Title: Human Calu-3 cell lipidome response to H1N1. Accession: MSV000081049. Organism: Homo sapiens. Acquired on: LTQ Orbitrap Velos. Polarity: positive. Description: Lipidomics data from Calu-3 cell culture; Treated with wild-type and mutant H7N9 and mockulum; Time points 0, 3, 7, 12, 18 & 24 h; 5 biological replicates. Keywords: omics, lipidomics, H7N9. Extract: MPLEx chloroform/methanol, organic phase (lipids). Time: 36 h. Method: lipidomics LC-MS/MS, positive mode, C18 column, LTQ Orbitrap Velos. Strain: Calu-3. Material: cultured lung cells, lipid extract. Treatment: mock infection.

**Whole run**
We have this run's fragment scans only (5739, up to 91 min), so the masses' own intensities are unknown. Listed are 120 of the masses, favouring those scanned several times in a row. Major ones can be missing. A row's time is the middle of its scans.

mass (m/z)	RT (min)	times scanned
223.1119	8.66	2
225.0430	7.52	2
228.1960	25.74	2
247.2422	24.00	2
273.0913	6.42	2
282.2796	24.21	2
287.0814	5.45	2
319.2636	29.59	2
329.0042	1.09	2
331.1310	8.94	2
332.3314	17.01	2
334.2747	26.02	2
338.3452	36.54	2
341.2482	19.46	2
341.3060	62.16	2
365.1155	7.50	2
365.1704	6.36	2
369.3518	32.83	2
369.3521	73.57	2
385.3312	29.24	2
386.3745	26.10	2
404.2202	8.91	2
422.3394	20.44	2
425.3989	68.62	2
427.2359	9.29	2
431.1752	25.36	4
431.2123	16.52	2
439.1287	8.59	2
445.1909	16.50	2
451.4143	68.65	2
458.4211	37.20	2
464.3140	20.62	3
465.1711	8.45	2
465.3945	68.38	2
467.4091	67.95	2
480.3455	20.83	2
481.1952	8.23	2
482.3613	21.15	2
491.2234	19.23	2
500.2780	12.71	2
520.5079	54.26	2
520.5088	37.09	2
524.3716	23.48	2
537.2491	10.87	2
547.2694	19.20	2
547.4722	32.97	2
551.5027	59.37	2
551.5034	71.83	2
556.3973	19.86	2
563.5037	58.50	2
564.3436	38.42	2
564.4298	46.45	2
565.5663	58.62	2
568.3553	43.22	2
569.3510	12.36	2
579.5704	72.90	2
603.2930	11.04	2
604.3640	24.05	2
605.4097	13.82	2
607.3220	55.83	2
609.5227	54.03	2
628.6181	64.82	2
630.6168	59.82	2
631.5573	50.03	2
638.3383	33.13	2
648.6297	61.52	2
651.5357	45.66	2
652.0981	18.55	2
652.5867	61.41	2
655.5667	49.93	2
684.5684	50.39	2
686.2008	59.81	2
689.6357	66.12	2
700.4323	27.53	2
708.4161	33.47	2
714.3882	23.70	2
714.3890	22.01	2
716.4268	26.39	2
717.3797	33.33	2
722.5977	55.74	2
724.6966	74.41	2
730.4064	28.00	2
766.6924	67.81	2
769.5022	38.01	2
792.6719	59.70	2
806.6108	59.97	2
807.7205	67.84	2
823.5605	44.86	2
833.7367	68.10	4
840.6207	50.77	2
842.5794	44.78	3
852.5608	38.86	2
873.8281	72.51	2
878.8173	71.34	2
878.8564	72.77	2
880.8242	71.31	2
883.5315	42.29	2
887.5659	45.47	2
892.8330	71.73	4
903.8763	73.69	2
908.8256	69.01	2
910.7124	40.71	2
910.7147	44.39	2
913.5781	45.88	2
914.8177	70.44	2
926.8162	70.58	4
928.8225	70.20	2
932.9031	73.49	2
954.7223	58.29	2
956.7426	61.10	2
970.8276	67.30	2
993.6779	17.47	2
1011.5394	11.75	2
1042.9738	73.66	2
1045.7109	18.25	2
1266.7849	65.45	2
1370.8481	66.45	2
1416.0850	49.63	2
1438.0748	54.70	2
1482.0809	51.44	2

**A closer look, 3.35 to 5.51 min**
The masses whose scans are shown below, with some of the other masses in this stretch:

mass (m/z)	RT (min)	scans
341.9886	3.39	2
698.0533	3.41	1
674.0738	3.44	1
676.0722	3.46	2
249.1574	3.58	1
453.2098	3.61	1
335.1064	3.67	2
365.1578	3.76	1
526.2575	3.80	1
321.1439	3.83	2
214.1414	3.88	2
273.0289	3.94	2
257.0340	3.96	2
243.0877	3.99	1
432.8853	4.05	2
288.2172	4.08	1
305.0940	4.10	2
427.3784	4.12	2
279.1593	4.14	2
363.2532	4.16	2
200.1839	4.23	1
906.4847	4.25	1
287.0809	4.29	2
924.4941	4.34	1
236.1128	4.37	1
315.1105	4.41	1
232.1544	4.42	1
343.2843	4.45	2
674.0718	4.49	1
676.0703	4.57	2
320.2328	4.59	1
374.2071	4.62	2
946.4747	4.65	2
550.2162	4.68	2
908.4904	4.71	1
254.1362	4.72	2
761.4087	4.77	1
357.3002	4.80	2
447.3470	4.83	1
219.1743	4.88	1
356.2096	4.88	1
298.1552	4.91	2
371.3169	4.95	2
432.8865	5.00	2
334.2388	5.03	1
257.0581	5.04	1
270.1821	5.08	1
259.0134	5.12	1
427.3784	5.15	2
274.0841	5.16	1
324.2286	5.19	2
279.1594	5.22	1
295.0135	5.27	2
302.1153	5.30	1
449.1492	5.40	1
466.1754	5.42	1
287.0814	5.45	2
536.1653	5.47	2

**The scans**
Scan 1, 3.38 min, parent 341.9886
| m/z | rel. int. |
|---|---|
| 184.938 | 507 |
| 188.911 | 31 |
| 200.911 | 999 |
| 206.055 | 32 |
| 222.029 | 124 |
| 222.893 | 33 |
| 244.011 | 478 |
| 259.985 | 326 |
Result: Reads as inorganic or metal-containing ion.

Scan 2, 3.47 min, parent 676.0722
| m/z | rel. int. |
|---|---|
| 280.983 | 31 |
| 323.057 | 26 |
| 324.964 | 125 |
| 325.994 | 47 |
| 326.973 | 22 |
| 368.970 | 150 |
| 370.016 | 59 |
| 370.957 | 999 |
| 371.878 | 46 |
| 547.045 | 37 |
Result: Unknown.

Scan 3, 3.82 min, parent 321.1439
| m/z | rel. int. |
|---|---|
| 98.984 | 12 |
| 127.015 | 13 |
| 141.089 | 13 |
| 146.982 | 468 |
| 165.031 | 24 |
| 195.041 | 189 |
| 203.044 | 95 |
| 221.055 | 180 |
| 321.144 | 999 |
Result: Likely Bis(2-butoxyethyl) hydrogen phosphate, CCCCOCCOP(=O)(O)OCCOCCCC (C12H27O6P, [M+Na]+). Likely class: Organic phosphoric acids and derivatives.
Ranked candidates for C12H27O6P [M+Na]+: Bis(2-butoxyethyl) hydrogen phosphate, CCCCOCCOP(=O)(O)OCCOCCCC: 80%; other: 20%
Annotated peaks: 146.982 = C2H5NaO4P+; 195.041 = C6H12O5P+; 203.044 = C6H13NaO4P+; 221.055 = C6H15NaO5P+; 321.144 = C12H27NaO6P+ precursor

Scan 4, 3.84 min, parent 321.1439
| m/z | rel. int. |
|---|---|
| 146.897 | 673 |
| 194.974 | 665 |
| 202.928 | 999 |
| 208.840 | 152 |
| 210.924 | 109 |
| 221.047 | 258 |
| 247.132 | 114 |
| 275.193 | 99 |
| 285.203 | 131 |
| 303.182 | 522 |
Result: Composition C12H27NaO6P+; not identified further. This scan alone may not settle the call. Some main peaks are unassigned, so the spectrum may be mixed.

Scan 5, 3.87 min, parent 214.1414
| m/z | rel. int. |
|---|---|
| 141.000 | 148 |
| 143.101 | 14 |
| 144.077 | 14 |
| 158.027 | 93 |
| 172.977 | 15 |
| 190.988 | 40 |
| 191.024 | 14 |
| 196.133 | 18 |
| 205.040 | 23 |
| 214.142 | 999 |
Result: Small ions: 144.077 C5H10N3O2+.

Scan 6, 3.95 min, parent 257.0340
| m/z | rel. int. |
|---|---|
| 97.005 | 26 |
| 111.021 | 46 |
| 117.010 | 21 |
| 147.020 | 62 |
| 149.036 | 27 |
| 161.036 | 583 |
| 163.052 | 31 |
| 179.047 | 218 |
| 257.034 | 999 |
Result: Likely formula C7H14O6P2 ([M+H]+, ion C7H15O6P2+).
Ranked candidates for C7H14O6P2 [M+H]+: COP1OCC2(CO1)COP(OC)OC2: 10%; CP1(=O)OCC2(CO1)COP(C)(=O)OC2: 10%; COC1OP(OC)OCC12COPOC2: 5%; other: 75%
Annotated peaks: 97.005 = CH6O3P+; 111.021 = C2H8O3P+; 147.020 = C5H8O3P+; 149.036 = C5H10O3P+; 161.036 = C6H10O3P+ (CH5O3P lost); 163.052 = C6H12O3P+ (CH3O3P lost); 257.034 = C7H15O6P2+ precursor

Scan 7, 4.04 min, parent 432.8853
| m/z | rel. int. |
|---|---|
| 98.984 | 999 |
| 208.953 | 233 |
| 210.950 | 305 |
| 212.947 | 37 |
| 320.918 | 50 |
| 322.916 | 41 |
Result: Reads as inorganic or metal-containing ion.

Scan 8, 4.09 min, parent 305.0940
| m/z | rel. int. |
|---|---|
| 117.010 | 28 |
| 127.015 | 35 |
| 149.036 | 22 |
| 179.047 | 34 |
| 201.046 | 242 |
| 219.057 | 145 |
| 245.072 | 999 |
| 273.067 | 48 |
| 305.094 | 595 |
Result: Mass differences fit C2H4O2 to 245.072. Formula candidates: C16H18O4P+ 0.76; C17H18ClO3+ 0.16. If right, neutral C16H17O4P, [M+H]+.

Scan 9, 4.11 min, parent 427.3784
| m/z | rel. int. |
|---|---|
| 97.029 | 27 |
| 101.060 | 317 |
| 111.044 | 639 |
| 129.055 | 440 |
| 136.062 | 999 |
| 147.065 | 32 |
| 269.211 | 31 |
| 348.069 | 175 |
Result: Small ions: 136.062 C5H6N5+, 129.055 C6H9O3+, 111.044 C6H7O2+, 101.060 C5H9O2+.

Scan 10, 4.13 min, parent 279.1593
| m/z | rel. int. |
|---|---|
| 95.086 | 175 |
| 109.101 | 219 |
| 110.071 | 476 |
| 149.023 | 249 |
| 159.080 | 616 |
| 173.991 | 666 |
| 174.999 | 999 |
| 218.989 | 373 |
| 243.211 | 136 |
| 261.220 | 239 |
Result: Tentative composition C16H23O4+.

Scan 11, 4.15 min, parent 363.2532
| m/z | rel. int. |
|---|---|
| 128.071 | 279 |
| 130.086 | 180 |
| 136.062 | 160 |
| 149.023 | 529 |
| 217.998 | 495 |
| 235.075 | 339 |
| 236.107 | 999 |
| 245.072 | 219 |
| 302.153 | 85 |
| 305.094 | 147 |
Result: Small ions: 136.062 C5H6N5+, 130.086 C6H12NO2+, 128.071 C6H10NO2+.

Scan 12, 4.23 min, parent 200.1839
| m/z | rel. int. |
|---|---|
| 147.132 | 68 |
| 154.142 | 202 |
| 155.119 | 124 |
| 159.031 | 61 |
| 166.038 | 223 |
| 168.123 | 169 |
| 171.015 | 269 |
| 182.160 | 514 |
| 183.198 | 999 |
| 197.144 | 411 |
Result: Mass differences fit C2H6O to 154.142.

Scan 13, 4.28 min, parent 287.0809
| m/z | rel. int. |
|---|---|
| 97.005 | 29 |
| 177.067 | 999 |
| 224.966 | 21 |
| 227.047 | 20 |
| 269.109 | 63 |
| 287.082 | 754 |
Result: Tentative composition C9H21O6P2+.
Ranked candidates for C9H20O6P2 [M+H]+: CCC1(COP(C)(=O)OC)COP(C)(=O)OC1: 28%; other: 72%
Annotated peaks: 177.067 = C7H14O3P+; 287.082 = C9H21O6P2+ precursor

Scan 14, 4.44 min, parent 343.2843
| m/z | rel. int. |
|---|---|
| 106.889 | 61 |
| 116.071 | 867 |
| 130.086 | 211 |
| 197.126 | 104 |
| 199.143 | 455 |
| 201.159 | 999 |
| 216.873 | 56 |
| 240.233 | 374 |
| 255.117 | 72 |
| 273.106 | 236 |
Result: Small ions: 130.086 C6H12NO2+, 116.071 C5H10NO2+.

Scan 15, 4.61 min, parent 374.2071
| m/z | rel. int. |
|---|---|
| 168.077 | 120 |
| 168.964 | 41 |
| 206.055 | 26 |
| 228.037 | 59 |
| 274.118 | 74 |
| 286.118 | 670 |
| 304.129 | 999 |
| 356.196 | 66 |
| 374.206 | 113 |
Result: Formula candidates: C20H28N3O4+ 0.80. If right, neutral C20H27N3O4, [M+H]+. Under C20H28N3O4+: peaks explained: 356.196 C20H26N3O3+, 304.129 C15H18N3O4+, 286.118 C15H16N3O3+, 274.118 C14H16N3O3+, 168.077 C7H10N3O2+.

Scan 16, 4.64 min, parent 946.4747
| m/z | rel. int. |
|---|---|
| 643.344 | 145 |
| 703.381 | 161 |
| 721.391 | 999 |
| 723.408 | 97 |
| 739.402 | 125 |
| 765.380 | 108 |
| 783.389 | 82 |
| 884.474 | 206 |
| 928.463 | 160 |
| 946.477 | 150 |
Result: Tentatively CC1C=CC=CC=CC=CC=CC=CC=CC(OC2OC(C)C(O)C(N)C2O)CC2OC(O)(CC(O)C(O)CCC(O)CC(O)CC(O)CC(=O)OC(C)C(C)C1O)CC(O)C2C(=O)O or a related isomer (C47H73NO17, [M+Na]+). Likely class: Organooxygen compounds.
Annotated peaks: 643.344 = C34H52NaO10+; 703.381 = C40H56NaO9+; 721.391 = C40H58NaO10+; 739.402 = C40H60NaO11+; 765.380 = C41H58NaO12+; 928.463 = C47H71NNaO16+ (H2O lost); 946.477 = C47H73NNaO17+ precursor

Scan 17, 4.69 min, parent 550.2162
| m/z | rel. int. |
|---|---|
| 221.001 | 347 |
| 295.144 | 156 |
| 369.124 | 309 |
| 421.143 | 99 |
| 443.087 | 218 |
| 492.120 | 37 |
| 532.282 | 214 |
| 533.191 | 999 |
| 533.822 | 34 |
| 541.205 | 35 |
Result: Reads as siloxane background ion. This scan alone may not settle the call.

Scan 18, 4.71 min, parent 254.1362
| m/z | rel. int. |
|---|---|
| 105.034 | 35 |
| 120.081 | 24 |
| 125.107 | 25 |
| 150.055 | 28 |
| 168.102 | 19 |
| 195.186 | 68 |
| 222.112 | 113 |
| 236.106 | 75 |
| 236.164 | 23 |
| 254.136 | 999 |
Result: Composition C11H21NNaO4+; not identified further. This ion alone may not settle the call.

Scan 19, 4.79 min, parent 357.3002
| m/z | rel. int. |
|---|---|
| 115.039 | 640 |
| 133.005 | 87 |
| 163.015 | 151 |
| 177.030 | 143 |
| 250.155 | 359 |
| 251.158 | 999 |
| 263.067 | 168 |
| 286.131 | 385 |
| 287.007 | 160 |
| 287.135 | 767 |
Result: Likely formula C21H40O4 ([M+H]+, ion C21H41O4+).

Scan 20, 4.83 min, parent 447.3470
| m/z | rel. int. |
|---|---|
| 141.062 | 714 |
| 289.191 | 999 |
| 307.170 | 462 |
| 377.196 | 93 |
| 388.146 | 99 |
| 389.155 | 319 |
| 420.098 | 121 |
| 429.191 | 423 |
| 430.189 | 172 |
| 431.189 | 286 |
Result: Tentative composition C28H47O4+. This scan alone may not settle the call. Some main peaks are unassigned, so the spectrum may be mixed.

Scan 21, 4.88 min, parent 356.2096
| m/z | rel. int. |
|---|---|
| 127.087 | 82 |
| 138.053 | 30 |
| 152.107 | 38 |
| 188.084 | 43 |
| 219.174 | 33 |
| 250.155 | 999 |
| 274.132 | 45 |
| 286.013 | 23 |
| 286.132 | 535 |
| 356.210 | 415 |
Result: Small ions: 127.087 C6H11N2O+. Formula candidates: C17H31N3O3P+ 0.14.

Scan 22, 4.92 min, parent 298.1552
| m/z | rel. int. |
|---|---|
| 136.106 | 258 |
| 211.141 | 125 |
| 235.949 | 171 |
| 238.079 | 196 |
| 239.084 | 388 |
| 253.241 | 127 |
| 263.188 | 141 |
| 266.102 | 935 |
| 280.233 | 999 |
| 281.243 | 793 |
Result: Tentative composition C17H20N3O2+. Some main peaks are unassigned, so the spectrum may be mixed.

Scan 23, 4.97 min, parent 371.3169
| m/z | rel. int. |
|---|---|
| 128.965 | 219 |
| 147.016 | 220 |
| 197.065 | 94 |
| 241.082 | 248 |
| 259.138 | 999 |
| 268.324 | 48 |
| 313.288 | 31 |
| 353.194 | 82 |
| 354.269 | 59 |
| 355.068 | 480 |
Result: Composition C22H43O4+; not identified further. This scan alone may not settle the call. Some main peaks are unassigned, so the spectrum may be mixed.

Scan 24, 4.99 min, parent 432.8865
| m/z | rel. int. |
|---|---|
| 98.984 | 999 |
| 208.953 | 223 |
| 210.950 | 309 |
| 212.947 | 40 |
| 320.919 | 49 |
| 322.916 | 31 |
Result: Reads as inorganic or metal-containing ion.

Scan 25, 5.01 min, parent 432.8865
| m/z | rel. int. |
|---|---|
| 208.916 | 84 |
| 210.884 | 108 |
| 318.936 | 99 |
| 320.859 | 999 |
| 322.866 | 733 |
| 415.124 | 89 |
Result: Reads as inorganic or metal-containing ion. This scan alone may not settle the call.

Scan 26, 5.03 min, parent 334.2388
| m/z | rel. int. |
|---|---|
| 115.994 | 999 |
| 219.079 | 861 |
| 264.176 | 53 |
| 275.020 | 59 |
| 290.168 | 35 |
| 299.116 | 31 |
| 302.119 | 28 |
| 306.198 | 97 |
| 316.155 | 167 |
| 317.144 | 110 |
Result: Tentative composition C20H32NO3+. This scan alone may not settle the call. Some main peaks are unassigned, so the spectrum may be mixed.

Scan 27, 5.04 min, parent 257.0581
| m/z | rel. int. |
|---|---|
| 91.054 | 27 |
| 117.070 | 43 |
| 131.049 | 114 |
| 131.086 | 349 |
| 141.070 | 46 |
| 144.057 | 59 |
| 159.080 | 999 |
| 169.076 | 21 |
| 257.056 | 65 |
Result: Tentative composition C11H14O5P+.
Annotated peaks: 117.070 = C9H9+; 131.049 = C9H7O+; 131.086 = C10H11+; 141.070 = C11H9+; 159.080 = C11H11O+ (H3PO4 lost); 257.056 = C11H14O5P+ precursor

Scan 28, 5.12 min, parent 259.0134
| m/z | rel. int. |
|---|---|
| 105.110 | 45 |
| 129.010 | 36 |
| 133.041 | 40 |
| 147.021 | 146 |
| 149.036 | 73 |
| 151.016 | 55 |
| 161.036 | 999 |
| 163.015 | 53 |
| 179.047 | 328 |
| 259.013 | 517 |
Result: Reads as metal adduct ion.

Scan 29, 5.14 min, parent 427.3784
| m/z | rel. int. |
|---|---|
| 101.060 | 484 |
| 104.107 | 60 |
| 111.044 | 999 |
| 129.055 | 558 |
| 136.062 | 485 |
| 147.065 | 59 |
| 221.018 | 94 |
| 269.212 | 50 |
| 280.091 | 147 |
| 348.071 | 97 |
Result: Small ions: 136.062 C5H6N5+, 129.055 C6H9O3+, 111.044 C6H7O2+, 104.107 C5H14NO+, 101.060 C5H9O2+.

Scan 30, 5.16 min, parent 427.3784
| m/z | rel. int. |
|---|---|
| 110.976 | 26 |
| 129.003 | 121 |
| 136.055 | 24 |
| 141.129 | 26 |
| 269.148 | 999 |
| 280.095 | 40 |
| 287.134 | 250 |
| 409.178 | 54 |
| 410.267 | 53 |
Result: Composition C26H51O4+; not identified further. This scan alone may not settle the call. Some main peaks are unassigned, so the spectrum may be mixed.

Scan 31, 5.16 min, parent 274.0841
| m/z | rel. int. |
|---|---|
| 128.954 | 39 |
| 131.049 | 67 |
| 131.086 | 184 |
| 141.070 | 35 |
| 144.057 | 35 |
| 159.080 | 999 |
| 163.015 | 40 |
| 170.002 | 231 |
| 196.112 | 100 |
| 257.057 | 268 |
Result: Tentative composition C11H17NO5P+.
Annotated peaks: 131.049 = C9H7O+; 131.086 = C10H11+; 163.015 = C5H8O4P+; 257.057 = C11H14O5P+ (NH3 lost)

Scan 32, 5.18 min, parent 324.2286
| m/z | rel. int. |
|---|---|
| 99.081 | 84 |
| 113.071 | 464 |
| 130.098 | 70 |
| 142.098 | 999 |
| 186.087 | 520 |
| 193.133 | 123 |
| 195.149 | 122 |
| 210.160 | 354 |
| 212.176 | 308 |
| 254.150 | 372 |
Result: Tentative composition C17H30N3O3+.
Annotated peaks: 99.081 = C6H11O+; 113.071 = C5H9N2O+; 130.098 = C5H12N3O+; 142.098 = C6H12N3O+; 186.087 = C7H12N3O3+; 193.133 = C11H17N2O+; 195.149 = C11H19N2O+; 210.160 = C11H20N3O+; 212.176 = C11H22N3O+; 254.150 = C12H20N3O3+ (C5H10 lost)

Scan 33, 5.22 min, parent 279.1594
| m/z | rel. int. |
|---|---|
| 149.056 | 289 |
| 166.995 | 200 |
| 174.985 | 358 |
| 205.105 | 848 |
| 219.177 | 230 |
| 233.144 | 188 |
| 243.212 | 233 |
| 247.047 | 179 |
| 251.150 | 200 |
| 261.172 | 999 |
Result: Tentative composition C16H23O4+. This scan alone may not settle the call. Some main peaks are unassigned, so the spectrum may be mixed.

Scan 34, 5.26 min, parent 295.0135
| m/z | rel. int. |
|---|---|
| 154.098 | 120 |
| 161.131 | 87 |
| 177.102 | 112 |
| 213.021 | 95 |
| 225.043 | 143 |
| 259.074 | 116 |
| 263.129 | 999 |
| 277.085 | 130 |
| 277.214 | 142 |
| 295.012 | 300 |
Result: Unknown.

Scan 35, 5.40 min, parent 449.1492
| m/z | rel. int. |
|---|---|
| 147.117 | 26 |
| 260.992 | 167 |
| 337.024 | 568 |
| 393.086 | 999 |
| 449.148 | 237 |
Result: Tentative composition C19H31O8P2+. This scan alone may not settle the call.
Ranked candidates for C19H30O8P2 [M+H]+: CC(C)(C)c1ccc(OP2(=O)OCC3(COP(=O)(O)OC3)CO2)c(C(C)(C)C)c1: 32%; other: 68%
Annotated peaks: 260.992 = C5H11O8P2+; 337.024 = C11H15O8P2+; 393.086 = C15H23O8P2+ (C4H8 lost); 449.148 = C19H31O8P2+ precursor

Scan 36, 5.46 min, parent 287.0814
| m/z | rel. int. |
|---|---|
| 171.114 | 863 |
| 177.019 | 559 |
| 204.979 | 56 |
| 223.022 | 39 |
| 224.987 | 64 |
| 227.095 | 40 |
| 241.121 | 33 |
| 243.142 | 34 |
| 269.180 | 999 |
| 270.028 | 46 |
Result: Tentative composition C9H21O6P2+. This scan alone may not settle the call. Some main peaks are unassigned, so the spectrum may be mixed.

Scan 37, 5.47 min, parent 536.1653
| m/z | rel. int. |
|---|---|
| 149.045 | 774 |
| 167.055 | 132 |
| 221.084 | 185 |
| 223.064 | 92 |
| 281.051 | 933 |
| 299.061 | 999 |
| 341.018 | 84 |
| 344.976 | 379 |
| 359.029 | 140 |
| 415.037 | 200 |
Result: Small ions: 149.045 C5H9O5+.

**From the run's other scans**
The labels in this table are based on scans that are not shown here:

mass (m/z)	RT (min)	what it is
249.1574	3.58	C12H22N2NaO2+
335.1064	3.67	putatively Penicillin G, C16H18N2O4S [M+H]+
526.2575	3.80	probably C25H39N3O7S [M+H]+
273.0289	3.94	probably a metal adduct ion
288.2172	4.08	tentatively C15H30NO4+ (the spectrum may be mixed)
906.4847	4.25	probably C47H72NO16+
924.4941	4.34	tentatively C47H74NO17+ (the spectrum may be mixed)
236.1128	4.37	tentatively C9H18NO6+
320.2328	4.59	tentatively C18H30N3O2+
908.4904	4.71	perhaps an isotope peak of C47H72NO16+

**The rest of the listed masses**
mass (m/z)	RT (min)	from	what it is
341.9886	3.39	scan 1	probably an inorganic or metal-containing ion
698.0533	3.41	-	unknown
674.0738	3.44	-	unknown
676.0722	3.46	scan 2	unknown
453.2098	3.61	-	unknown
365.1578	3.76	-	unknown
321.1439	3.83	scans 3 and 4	likely Bis(2-butoxyethyl) hydrogen phosphate, C12H27O6P [M+Na]+, usually a lab contaminant
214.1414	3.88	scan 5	unknown
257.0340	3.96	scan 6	probably C7H14O6P2 [M+H]+
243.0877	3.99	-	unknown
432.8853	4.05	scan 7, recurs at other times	probably an inorganic or metal-containing ion (perhaps background, or a peak's tail)
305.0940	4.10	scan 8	unknown
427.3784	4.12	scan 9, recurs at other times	unknown (perhaps background, or a peak's tail)
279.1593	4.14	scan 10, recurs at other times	tentatively C16H23O4+ (perhaps background, or a peak's tail)
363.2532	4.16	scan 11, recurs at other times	unknown (perhaps background, or a peak's tail)
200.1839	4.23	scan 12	unknown
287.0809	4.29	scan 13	tentatively C9H21O6P2+
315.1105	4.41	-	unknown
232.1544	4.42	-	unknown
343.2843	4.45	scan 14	unknown
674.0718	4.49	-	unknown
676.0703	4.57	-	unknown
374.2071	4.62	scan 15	unknown
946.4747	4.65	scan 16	tentatively CC1C=CC=CC=CC=CC=CC=CC=CC(OC2OC(C)C(O)C(N)C2O)CC2OC(O)(CC(O)C(O)CCC(O)CC(O)CC(O)CC(=O)OC(C)C(C)C1O)CC(O)C2C(=O)O or an isomer, C47H73NO17 [M+Na]+
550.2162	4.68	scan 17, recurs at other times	probably a siloxane background ion (perhaps background, or a peak's tail)
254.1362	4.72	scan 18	probably C11H21NNaO4+
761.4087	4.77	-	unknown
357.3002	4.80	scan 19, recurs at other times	probably C21H40O4 [M+H]+ (perhaps background, or a peak's tail)
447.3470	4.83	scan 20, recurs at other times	tentatively C28H47O4+ (the spectrum may be mixed) (perhaps background, or a peak's tail)
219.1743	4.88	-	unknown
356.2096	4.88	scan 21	unknown
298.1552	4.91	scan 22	tentatively C17H20N3O2+ (the spectrum may be mixed)
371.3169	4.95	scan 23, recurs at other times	probably C22H43O4+ (the spectrum may be mixed) (perhaps background, or a peak's tail)
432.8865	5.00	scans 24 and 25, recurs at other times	probably an inorganic or metal-containing ion (perhaps background, or a peak's tail)
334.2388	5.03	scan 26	tentatively C20H32NO3+ (the spectrum may be mixed)
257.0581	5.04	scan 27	tentatively C11H14O5P+
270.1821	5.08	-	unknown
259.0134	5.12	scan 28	probably a metal adduct ion
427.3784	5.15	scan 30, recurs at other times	probably C26H51O4+ (the spectrum may be mixed) (perhaps background, or a peak's tail)
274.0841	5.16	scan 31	tentatively C11H17NO5P+
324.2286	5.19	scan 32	tentatively C17H30N3O3+
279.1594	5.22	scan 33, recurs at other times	tentatively C16H23O4+ (the spectrum may be mixed) (perhaps background, or a peak's tail)
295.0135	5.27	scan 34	unknown
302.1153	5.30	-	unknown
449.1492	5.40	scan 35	tentatively C19H31O8P2+
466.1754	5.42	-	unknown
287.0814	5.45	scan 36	tentatively C9H21O6P2+ (the spectrum may be mixed)
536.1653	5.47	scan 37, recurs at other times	unknown (perhaps background, or a peak's tail)